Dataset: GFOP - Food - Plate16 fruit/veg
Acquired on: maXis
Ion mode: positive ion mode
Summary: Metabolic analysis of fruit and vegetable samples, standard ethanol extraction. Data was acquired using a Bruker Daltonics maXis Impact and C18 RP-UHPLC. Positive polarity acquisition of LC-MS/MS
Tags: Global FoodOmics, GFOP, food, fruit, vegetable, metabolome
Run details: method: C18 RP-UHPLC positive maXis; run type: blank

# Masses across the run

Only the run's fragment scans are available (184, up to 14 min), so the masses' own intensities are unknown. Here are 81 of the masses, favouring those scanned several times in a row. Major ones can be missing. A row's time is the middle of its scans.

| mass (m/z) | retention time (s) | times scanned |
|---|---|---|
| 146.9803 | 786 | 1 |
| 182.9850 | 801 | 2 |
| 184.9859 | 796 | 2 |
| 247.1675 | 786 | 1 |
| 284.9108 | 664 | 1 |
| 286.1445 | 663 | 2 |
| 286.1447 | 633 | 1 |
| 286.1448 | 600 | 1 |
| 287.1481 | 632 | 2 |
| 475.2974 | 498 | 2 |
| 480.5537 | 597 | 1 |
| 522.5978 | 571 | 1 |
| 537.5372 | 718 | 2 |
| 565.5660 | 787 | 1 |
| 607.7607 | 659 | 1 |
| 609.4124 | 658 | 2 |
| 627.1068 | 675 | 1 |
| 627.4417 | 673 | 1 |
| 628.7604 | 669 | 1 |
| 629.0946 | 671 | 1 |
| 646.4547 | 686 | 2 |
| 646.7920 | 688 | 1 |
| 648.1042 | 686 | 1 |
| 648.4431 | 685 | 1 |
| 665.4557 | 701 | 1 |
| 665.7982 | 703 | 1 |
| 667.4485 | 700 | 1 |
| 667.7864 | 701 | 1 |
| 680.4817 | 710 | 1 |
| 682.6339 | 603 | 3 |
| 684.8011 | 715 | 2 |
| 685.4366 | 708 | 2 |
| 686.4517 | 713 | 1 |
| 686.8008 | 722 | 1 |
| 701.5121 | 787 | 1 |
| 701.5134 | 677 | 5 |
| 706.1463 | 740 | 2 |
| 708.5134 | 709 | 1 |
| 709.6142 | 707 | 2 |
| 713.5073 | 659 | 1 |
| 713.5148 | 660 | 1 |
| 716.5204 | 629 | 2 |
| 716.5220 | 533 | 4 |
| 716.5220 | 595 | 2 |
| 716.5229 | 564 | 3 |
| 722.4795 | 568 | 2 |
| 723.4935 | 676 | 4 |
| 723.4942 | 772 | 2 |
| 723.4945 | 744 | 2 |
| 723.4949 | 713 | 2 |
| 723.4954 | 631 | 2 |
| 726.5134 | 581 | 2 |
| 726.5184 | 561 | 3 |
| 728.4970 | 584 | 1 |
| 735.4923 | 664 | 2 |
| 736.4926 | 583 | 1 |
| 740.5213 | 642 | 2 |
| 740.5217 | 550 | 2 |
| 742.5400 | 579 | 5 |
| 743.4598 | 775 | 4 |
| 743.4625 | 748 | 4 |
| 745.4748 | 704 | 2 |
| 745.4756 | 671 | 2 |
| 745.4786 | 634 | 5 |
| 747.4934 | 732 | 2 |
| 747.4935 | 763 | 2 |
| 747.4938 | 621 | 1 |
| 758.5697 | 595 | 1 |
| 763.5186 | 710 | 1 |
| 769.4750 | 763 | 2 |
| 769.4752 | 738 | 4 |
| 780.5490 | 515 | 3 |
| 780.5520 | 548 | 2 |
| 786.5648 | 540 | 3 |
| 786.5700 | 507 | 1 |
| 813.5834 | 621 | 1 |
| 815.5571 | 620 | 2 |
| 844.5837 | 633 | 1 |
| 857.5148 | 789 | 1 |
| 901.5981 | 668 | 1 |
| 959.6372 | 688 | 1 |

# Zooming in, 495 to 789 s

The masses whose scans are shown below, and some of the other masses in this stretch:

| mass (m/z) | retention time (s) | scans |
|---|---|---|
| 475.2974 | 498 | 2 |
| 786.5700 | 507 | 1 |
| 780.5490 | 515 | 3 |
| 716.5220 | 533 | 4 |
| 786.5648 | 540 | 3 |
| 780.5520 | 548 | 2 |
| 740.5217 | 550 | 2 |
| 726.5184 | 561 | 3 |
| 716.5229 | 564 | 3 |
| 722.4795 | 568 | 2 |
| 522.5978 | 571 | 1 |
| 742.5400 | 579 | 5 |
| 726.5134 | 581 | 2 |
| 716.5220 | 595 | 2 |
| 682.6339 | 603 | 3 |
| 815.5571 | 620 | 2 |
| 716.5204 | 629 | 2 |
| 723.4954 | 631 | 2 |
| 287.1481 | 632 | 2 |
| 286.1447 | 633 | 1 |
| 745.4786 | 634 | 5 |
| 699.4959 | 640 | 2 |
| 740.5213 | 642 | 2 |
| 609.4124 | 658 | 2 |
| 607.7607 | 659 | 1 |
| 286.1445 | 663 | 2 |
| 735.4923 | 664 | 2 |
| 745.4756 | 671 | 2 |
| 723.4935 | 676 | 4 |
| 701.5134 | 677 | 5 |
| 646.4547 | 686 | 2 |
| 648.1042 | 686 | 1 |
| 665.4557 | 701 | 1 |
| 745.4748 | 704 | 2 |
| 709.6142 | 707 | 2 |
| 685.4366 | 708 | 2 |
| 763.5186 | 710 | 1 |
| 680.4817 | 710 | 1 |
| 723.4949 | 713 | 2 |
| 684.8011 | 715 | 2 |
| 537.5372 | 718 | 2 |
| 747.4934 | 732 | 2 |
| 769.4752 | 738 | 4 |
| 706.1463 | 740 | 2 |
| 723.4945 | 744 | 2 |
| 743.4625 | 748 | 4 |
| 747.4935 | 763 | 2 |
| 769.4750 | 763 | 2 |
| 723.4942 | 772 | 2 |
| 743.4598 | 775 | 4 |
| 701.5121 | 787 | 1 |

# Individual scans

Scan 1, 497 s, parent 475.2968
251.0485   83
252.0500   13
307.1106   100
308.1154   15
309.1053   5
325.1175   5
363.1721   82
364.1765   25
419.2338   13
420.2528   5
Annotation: C28H44O4P+; most likely C28H43O4P as [M+H]+. No structure assigned. Class: Organic phosphoric acids and derivatives.
Assigned peaks:
307.1106 C16H20O4P+ (loss of C12H24)
363.1721 C20H28O4P+ (loss of C8H16)
419.2338 C24H36O4P+ (loss of C4H8)

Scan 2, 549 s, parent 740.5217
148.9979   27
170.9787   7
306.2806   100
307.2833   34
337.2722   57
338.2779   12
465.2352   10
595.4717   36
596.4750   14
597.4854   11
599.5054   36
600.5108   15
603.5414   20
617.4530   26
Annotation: PE 36:4, C41H74NO8P, [M+H]+; phosphatidylethanolamine by its class-specific fragments.
Assigned peaks:
306.2806 C20H36NO+
337.2722 C21H37O3+
599.5054 C39H67O4+ (loss of C2H8NO4P)
617.4530 C34H66O7P+ (loss of C7H9NO)

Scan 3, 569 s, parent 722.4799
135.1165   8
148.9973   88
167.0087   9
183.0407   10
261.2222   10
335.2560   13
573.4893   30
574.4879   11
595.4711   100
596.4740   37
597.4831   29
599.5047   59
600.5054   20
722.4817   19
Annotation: Fragments with one fitting formula: 135.1165 C10H15+.

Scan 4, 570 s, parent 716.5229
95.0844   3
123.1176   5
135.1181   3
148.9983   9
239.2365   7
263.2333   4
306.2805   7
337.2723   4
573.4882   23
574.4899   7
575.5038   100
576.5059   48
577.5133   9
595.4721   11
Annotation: PE 34:2, C39H74NO8P, [M+H]+; phosphatidylethanolamine by its class-specific fragments.
Assigned peaks:
123.1176 C9H15+
239.2365 C16H31O+
306.2805 C20H36NO+
337.2723 C21H37O3+
573.4882 C37H65O4+
575.5038 C37H67O4+ (loss of C2H8NO4P)

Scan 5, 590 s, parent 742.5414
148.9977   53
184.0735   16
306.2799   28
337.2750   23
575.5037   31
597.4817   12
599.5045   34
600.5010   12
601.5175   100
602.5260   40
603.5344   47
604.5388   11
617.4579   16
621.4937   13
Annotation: Ion formula C41H77NO8P+; adduct and structure open. Class: Glycerophospholipids.
Assigned peaks:
184.0735 C5H15NO4P+
306.2799 C20H36NO+
337.2750 C21H37O3+
575.5037 C37H67O4+ (loss of C4H10NO4P)
599.5045 C39H67O4+
600.5010 C38H66NO4+
601.5175 C39H69O4+ (loss of C2H8NO4P)
602.5260 C35H73NO4P+ (loss of C6H4O4)
603.5344 C39H71O4+ (loss of C2H6NO4P)

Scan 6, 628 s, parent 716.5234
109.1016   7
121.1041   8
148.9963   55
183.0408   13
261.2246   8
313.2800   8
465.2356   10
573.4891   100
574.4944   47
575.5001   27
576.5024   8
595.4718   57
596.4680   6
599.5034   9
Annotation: Tentative composition C39H75NO8P+.
Assigned peaks:
109.1016 C8H13+
183.0408 C5H12O5P+
573.4891 C37H65O4+
575.5001 C37H67O4+ (loss of C2H8NO4P)
596.4680 C38H62NO4+

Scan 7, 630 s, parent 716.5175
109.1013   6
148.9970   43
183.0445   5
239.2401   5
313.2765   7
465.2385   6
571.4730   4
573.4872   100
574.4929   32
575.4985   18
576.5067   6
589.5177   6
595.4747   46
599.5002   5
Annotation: Tentative composition C39H75NO8P+.
Assigned peaks:
109.1013 C8H13+
183.0445 C12H7O2+
571.4730 C37H63O4+
573.4872 C37H65O4+
589.5177 C38H69O4+ (loss of CH6NO4P)
595.4747 C35H66NO4P+•

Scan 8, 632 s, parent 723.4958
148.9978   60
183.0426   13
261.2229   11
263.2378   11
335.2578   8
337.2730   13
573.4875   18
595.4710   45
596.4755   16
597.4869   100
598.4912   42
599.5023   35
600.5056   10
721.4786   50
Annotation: Tentatively CCCCCC=CCC=CCCCCCCCC(=O)OCC(COP(=O)(O)OCC)OC(=O)CCCCCCCCCCCCCCC or a related isomer (C39H73O8P, [M+Na]+). Class: Glycerophospholipids. This ion alone may not settle the call.
Assigned peaks:
263.2378 C18H31O+
335.2578 C21H35O3+
599.5023 C37H68NaO4+ (loss of C2H5O4P)

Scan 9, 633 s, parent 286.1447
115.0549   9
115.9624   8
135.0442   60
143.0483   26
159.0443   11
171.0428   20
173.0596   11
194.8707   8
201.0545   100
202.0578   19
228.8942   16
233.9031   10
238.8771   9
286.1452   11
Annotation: Ion formula C17H20NO3+; adduct and structure open. Class: Benzodioxoles.
Assigned peaks:
115.0549 C9H7+ (loss of C8H13NO3)
135.0442 C8H7O2+ (loss of C9H13NO)
143.0483 C10H7O+ (loss of C7H13NO2)
159.0443 C10H7O2+ (loss of C7H13NO)
173.0596 C11H9O2+ (loss of C6H11NO)
201.0545 C12H9O3+ (loss of C5H11N)
286.1452 precursor

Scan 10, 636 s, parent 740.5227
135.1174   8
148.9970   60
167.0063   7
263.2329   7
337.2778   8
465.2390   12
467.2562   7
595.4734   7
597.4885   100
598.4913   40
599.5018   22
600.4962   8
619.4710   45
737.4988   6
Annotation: Tentative composition C41H75NO8P+. Class: Glycerophospholipids.
Assigned peaks:
135.1174 C10H15+
467.2562 C25H40O6P+
595.4734 C39H63O4+
597.4885 C39H65O4+
599.5018 C39H67O4+ (loss of C2H8NO4P)
619.4710 C34H68O7P+ (loss of C7H7NO)

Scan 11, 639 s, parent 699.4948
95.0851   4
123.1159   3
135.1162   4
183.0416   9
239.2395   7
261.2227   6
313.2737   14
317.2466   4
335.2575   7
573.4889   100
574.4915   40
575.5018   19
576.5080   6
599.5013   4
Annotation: Tentatively CCC=CCC=CCC=CCCCCCCCC(=O)OC(COC(=O)CCCCCCCCCCCCCCC)COP(=O)(O)OCC or a related isomer (C39H71O8P, [M+H]+). Class: Glycerophospholipids.
Assigned peaks:
95.0851 C7H11+
183.0416 C5H12O5P+
313.2737 C19H37O3+
317.2466 C21H33O2+
335.2575 C21H35O3+
573.4889 C37H65O4+ (loss of C2H7O4P)
575.5018 C37H67O4+ (loss of C2H5O4P)
599.5013 C39H67O4+

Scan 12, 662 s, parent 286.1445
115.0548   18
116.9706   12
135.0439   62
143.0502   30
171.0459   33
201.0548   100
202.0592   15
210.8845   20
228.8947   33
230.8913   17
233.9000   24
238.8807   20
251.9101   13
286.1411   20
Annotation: Tentative composition C17H20NO3+. This scan alone may not settle the call.

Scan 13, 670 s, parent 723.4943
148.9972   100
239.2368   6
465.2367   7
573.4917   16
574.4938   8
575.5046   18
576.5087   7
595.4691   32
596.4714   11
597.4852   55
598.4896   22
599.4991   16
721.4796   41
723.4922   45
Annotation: Tentative composition C41H72O8P+. This scan alone may not settle the call.

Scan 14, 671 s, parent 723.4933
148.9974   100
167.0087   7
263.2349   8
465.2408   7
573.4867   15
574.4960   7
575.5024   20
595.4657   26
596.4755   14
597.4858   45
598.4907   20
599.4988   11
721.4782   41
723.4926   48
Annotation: Tentative composition C41H72O8P+. This scan alone may not settle the call.

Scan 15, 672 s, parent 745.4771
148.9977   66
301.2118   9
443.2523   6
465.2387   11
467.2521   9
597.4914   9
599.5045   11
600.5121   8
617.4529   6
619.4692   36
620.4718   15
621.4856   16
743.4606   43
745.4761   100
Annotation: C41H71NaO8P+; most likely C41H71O8P as [M+Na]+. No structure assigned. Class: Glycerophospholipids. This scan alone may not settle the call.
Assigned peaks:
443.2523 C21H41NaO6P+
467.2521 C23H41NaO6P+
599.5045 C39H67O4+ (loss of C2H4NaO4P)
600.5121 C39H68O4+•
621.4856 C39H66NaO4+ (loss of C2H5O4P)
745.4761 precursor

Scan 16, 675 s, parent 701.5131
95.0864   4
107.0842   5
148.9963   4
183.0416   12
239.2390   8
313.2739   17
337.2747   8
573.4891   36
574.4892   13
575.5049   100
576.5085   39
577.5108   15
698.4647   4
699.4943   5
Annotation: Tentatively 1-palmitoyl-2-linoleoyl-glycero-3-phosphoethanol, CCCCCC=CCC=CCCCCCCCC(=O)OC(COC(=O)CCCCCCCCCCCCCCC)COP(=O)(O)OCC or a related isomer (C39H73O8P, [M+H]+). Class: Glycerophospholipids.
Assigned peaks:
95.0864 C7H11+
183.0416 C5H12O5P+
313.2739 C19H37O3+
337.2747 C21H37O3+
573.4891 C37H65O4+
575.5049 C37H67O4+ (loss of C2H7O4P)

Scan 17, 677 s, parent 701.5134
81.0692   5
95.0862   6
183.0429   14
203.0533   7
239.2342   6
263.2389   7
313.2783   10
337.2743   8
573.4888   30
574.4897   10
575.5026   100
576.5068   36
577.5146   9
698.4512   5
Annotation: Tentatively 1-palmitoyl-2-linoleoyl-glycero-3-phosphoethanol, CCCCCC=CCC=CCCCCCCCC(=O)OC(COC(=O)CCCCCCCCCCCCCCC)COP(=O)(O)OCC or a related isomer (C39H73O8P, [M+H]+). Class: Glycerophospholipids.
Assigned peaks:
81.0692 C6H9+
95.0862 C7H11+
183.0429 C12H7O2+
337.2743 C21H37O3+
573.4888 C37H65O4+
575.5026 C37H67O4+ (loss of C2H7O4P)

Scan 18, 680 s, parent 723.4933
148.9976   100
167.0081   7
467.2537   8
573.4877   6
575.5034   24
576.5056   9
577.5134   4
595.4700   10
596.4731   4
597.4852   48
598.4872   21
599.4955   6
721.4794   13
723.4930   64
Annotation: Elutes with scan 16, and the two masses fit one molecule, C39H73O8P, as [M+H]+ there and [M+Na]+ here. From this scan alone: Tentatively CCCCCC=CCC=CCCCCCCCC(=O)OCC(COP(=O)(O)OCC)OC(=O)CCCCCCCCCCCCCCC or a related isomer (C39H73O8P, [M+Na]+). Class: Glycerophospholipids.
Assigned peaks:
167.0081 C2H9NaO5P+
467.2537 C23H41NaO6P+
723.4930 precursor

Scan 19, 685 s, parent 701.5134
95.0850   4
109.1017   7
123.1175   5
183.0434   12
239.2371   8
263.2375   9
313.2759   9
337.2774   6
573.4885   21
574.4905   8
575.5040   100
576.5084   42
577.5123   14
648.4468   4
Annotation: Tentatively 1-palmitoyl-2-linoleoyl-glycero-3-phosphoethanol, CCCCCC=CCC=CCCCCCCCC(=O)OC(COC(=O)CCCCCCCCCCCCCCC)COP(=O)(O)OCC or a related isomer (C39H73O8P, [M+H]+). Class: Glycerophospholipids.
Assigned peaks:
95.0850 C7H11+
109.1017 C8H13+
123.1175 C9H15+
183.0434 C12H7O2+
239.2371 C16H31O+
263.2375 C18H31O+
573.4885 C37H65O4+
575.5040 C37H67O4+ (loss of C2H7O4P)

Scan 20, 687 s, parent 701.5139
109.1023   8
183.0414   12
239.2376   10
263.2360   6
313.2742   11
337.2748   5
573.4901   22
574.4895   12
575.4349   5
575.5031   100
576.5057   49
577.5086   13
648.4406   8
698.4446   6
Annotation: Tentatively 1-palmitoyl-2-linoleoyl-glycero-3-phosphoethanol, CCCCCC=CCC=CCCCCCCCC(=O)OC(COC(=O)CCCCCCCCCCCCCCC)COP(=O)(O)OCC or a related isomer (C39H73O8P, [M+H]+). Class: Glycerophospholipids.
Assigned peaks:
183.0414 C5H12O5P+
239.2376 C16H31O+
263.2360 C18H31O+
313.2742 C19H37O3+
337.2748 C21H37O3+
573.4901 C37H65O4+
575.5031 C37H67O4+ (loss of C2H7O4P)

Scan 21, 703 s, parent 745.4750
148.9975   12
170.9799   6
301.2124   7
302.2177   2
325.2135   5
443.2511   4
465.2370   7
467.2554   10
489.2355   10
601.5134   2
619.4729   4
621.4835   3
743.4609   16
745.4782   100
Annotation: C41H71NaO8P+; most likely C41H71O8P as [M+Na]+. No structure assigned. This scan alone may not settle the call.
Assigned peaks:
301.2124 C18H30NaO2+
443.2511 C21H41NaO6P+
465.2370 C23H39NaO6P+
489.2355 C25H39NaO6P+
621.4835 C39H66NaO4+ (loss of C2H5O4P)
745.4782 precursor

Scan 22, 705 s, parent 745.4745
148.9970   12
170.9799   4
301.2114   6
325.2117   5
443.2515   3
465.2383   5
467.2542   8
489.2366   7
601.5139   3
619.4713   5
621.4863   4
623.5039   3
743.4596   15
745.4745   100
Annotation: Tentative composition C41H71NaO8P+. This scan alone may not settle the call.
Assigned peaks:
325.2117 C20H30NaO2+
443.2515 C21H41NaO6P+
489.2366 C25H39NaO6P+
621.4863 C39H66NaO4+ (loss of C2H5O4P)
623.5039 C39H68NaO4+ (loss of C2H3O4P)
745.4745 precursor
Structure candidates for C41H71O8P [M+Na]+, most likely first:
CCC=CCC=CCC=CCCCCCCCC(=O)OC(COC(=O)CCCCCCCC=CCC=CCCCCC)COP(=O)(O)OCC: 26%
something else: 74%

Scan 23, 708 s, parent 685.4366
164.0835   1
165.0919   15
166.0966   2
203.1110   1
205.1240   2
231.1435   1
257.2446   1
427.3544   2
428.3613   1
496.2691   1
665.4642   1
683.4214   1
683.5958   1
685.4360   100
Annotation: Tentative composition C42H63NaO4P+. This ion alone may not settle the call.

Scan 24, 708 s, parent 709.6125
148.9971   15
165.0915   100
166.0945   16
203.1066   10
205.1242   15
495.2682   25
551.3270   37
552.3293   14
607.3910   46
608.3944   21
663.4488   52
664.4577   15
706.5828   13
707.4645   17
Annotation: Tentative composition C47H81O4+. Some main peaks are unassigned, so the spectrum may be mixed.

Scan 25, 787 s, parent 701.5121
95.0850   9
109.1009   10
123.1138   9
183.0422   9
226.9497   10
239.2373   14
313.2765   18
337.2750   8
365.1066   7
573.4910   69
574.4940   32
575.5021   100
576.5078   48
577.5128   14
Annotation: Tentatively 1-palmitoyl-2-linoleoyl-glycero-3-phosphoethanol, CCCCCC=CCC=CCCCCCCCC(=O)OC(COC(=O)CCCCCCCCCCCCCCC)COP(=O)(O)OCC or a related isomer (C39H73O8P, [M+H]+). Class: Glycerophospholipids.
Assigned peaks:
95.0850 C7H11+
109.1009 C8H13+
183.0422 C5H12O5P+
239.2373 C16H31O+
337.2750 C21H37O3+
575.5021 C37H67O4+ (loss of C2H7O4P)

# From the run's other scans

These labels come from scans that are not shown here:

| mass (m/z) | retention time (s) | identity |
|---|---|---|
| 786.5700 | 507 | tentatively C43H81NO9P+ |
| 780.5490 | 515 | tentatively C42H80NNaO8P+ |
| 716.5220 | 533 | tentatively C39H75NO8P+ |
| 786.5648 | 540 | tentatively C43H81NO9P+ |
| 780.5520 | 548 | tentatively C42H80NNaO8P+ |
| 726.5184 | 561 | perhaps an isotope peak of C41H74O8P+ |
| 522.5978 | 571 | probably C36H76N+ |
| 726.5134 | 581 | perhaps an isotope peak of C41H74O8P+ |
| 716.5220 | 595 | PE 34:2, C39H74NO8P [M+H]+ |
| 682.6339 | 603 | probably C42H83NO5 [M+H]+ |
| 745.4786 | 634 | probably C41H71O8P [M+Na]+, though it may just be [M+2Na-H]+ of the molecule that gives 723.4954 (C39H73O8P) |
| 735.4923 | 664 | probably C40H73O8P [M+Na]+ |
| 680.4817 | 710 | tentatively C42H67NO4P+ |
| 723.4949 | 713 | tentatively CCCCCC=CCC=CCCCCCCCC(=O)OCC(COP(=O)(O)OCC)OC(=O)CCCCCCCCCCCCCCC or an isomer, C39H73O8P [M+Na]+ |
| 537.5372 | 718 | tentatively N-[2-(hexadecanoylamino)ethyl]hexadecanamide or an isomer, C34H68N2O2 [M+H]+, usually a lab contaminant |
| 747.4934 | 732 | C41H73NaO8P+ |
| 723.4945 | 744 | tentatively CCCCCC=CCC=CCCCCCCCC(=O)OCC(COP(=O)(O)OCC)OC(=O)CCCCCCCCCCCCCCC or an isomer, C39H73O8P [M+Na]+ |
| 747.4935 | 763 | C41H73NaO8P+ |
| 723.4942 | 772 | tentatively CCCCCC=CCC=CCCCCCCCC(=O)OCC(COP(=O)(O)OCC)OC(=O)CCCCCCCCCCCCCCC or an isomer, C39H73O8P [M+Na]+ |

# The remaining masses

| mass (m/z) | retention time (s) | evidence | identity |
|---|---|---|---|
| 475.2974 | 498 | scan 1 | probably C28H43O4P [M+H]+ |
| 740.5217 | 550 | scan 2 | PE 36:4, C41H74NO8P [M+H]+ |
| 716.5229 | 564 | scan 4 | PE 34:2, C39H74NO8P [M+H]+ |
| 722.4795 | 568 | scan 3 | not assigned |
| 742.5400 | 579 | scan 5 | C41H77NO8P+ |
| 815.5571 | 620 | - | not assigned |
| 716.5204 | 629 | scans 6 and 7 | tentatively C39H75NO8P+ |
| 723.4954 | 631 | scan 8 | tentatively CCCCCC=CCC=CCCCCCCCC(=O)OCC(COP(=O)(O)OCC)OC(=O)CCCCCCCCCCCCCCC or an isomer, C39H73O8P [M+Na]+ |
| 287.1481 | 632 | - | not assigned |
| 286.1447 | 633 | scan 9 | C17H20NO3+ |
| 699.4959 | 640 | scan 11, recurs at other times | tentatively CCC=CCC=CCC=CCCCCCCCC(=O)OC(COC(=O)CCCCCCCCCCCCCCC)COP(=O)(O)OCC or an isomer, C39H71O8P [M+H]+ (perhaps background, or a peak's tail) |
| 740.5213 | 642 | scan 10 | tentatively C41H75NO8P+ |
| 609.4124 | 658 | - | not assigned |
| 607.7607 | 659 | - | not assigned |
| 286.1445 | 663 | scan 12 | tentatively C17H20NO3+ |
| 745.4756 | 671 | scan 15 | probably C41H71O8P [M+Na]+ |
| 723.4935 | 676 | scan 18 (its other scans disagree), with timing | tentatively CCCCCC=CCC=CCCCCCCCC(=O)OCC(COP(=O)(O)OCC)OC(=O)CCCCCCCCCCCCCCC or an isomer, C39H73O8P [M+Na]+, though it may just be [M+Na]+ of the molecule that gives 701.5134 (C39H73O8P) |
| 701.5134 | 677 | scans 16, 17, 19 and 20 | tentatively 1-palmitoyl-2-linoleoyl-glycero-3-phosphoethanol or an isomer, C39H73O8P [M+H]+ |
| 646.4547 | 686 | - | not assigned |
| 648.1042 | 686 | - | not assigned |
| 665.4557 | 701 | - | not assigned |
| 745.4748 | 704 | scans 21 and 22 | probably C41H71O8P [M+Na]+ |
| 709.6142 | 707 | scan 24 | tentatively C47H81O4+ (the spectrum may be mixed) |
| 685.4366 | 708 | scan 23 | tentatively C42H63NaO4P+ |
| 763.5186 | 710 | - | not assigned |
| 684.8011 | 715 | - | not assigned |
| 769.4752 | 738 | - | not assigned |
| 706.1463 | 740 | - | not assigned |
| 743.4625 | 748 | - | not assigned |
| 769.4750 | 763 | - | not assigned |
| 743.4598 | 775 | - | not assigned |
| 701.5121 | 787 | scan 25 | tentatively 1-palmitoyl-2-linoleoyl-glycero-3-phosphoethanol or an isomer, C39H73O8P [M+H]+ |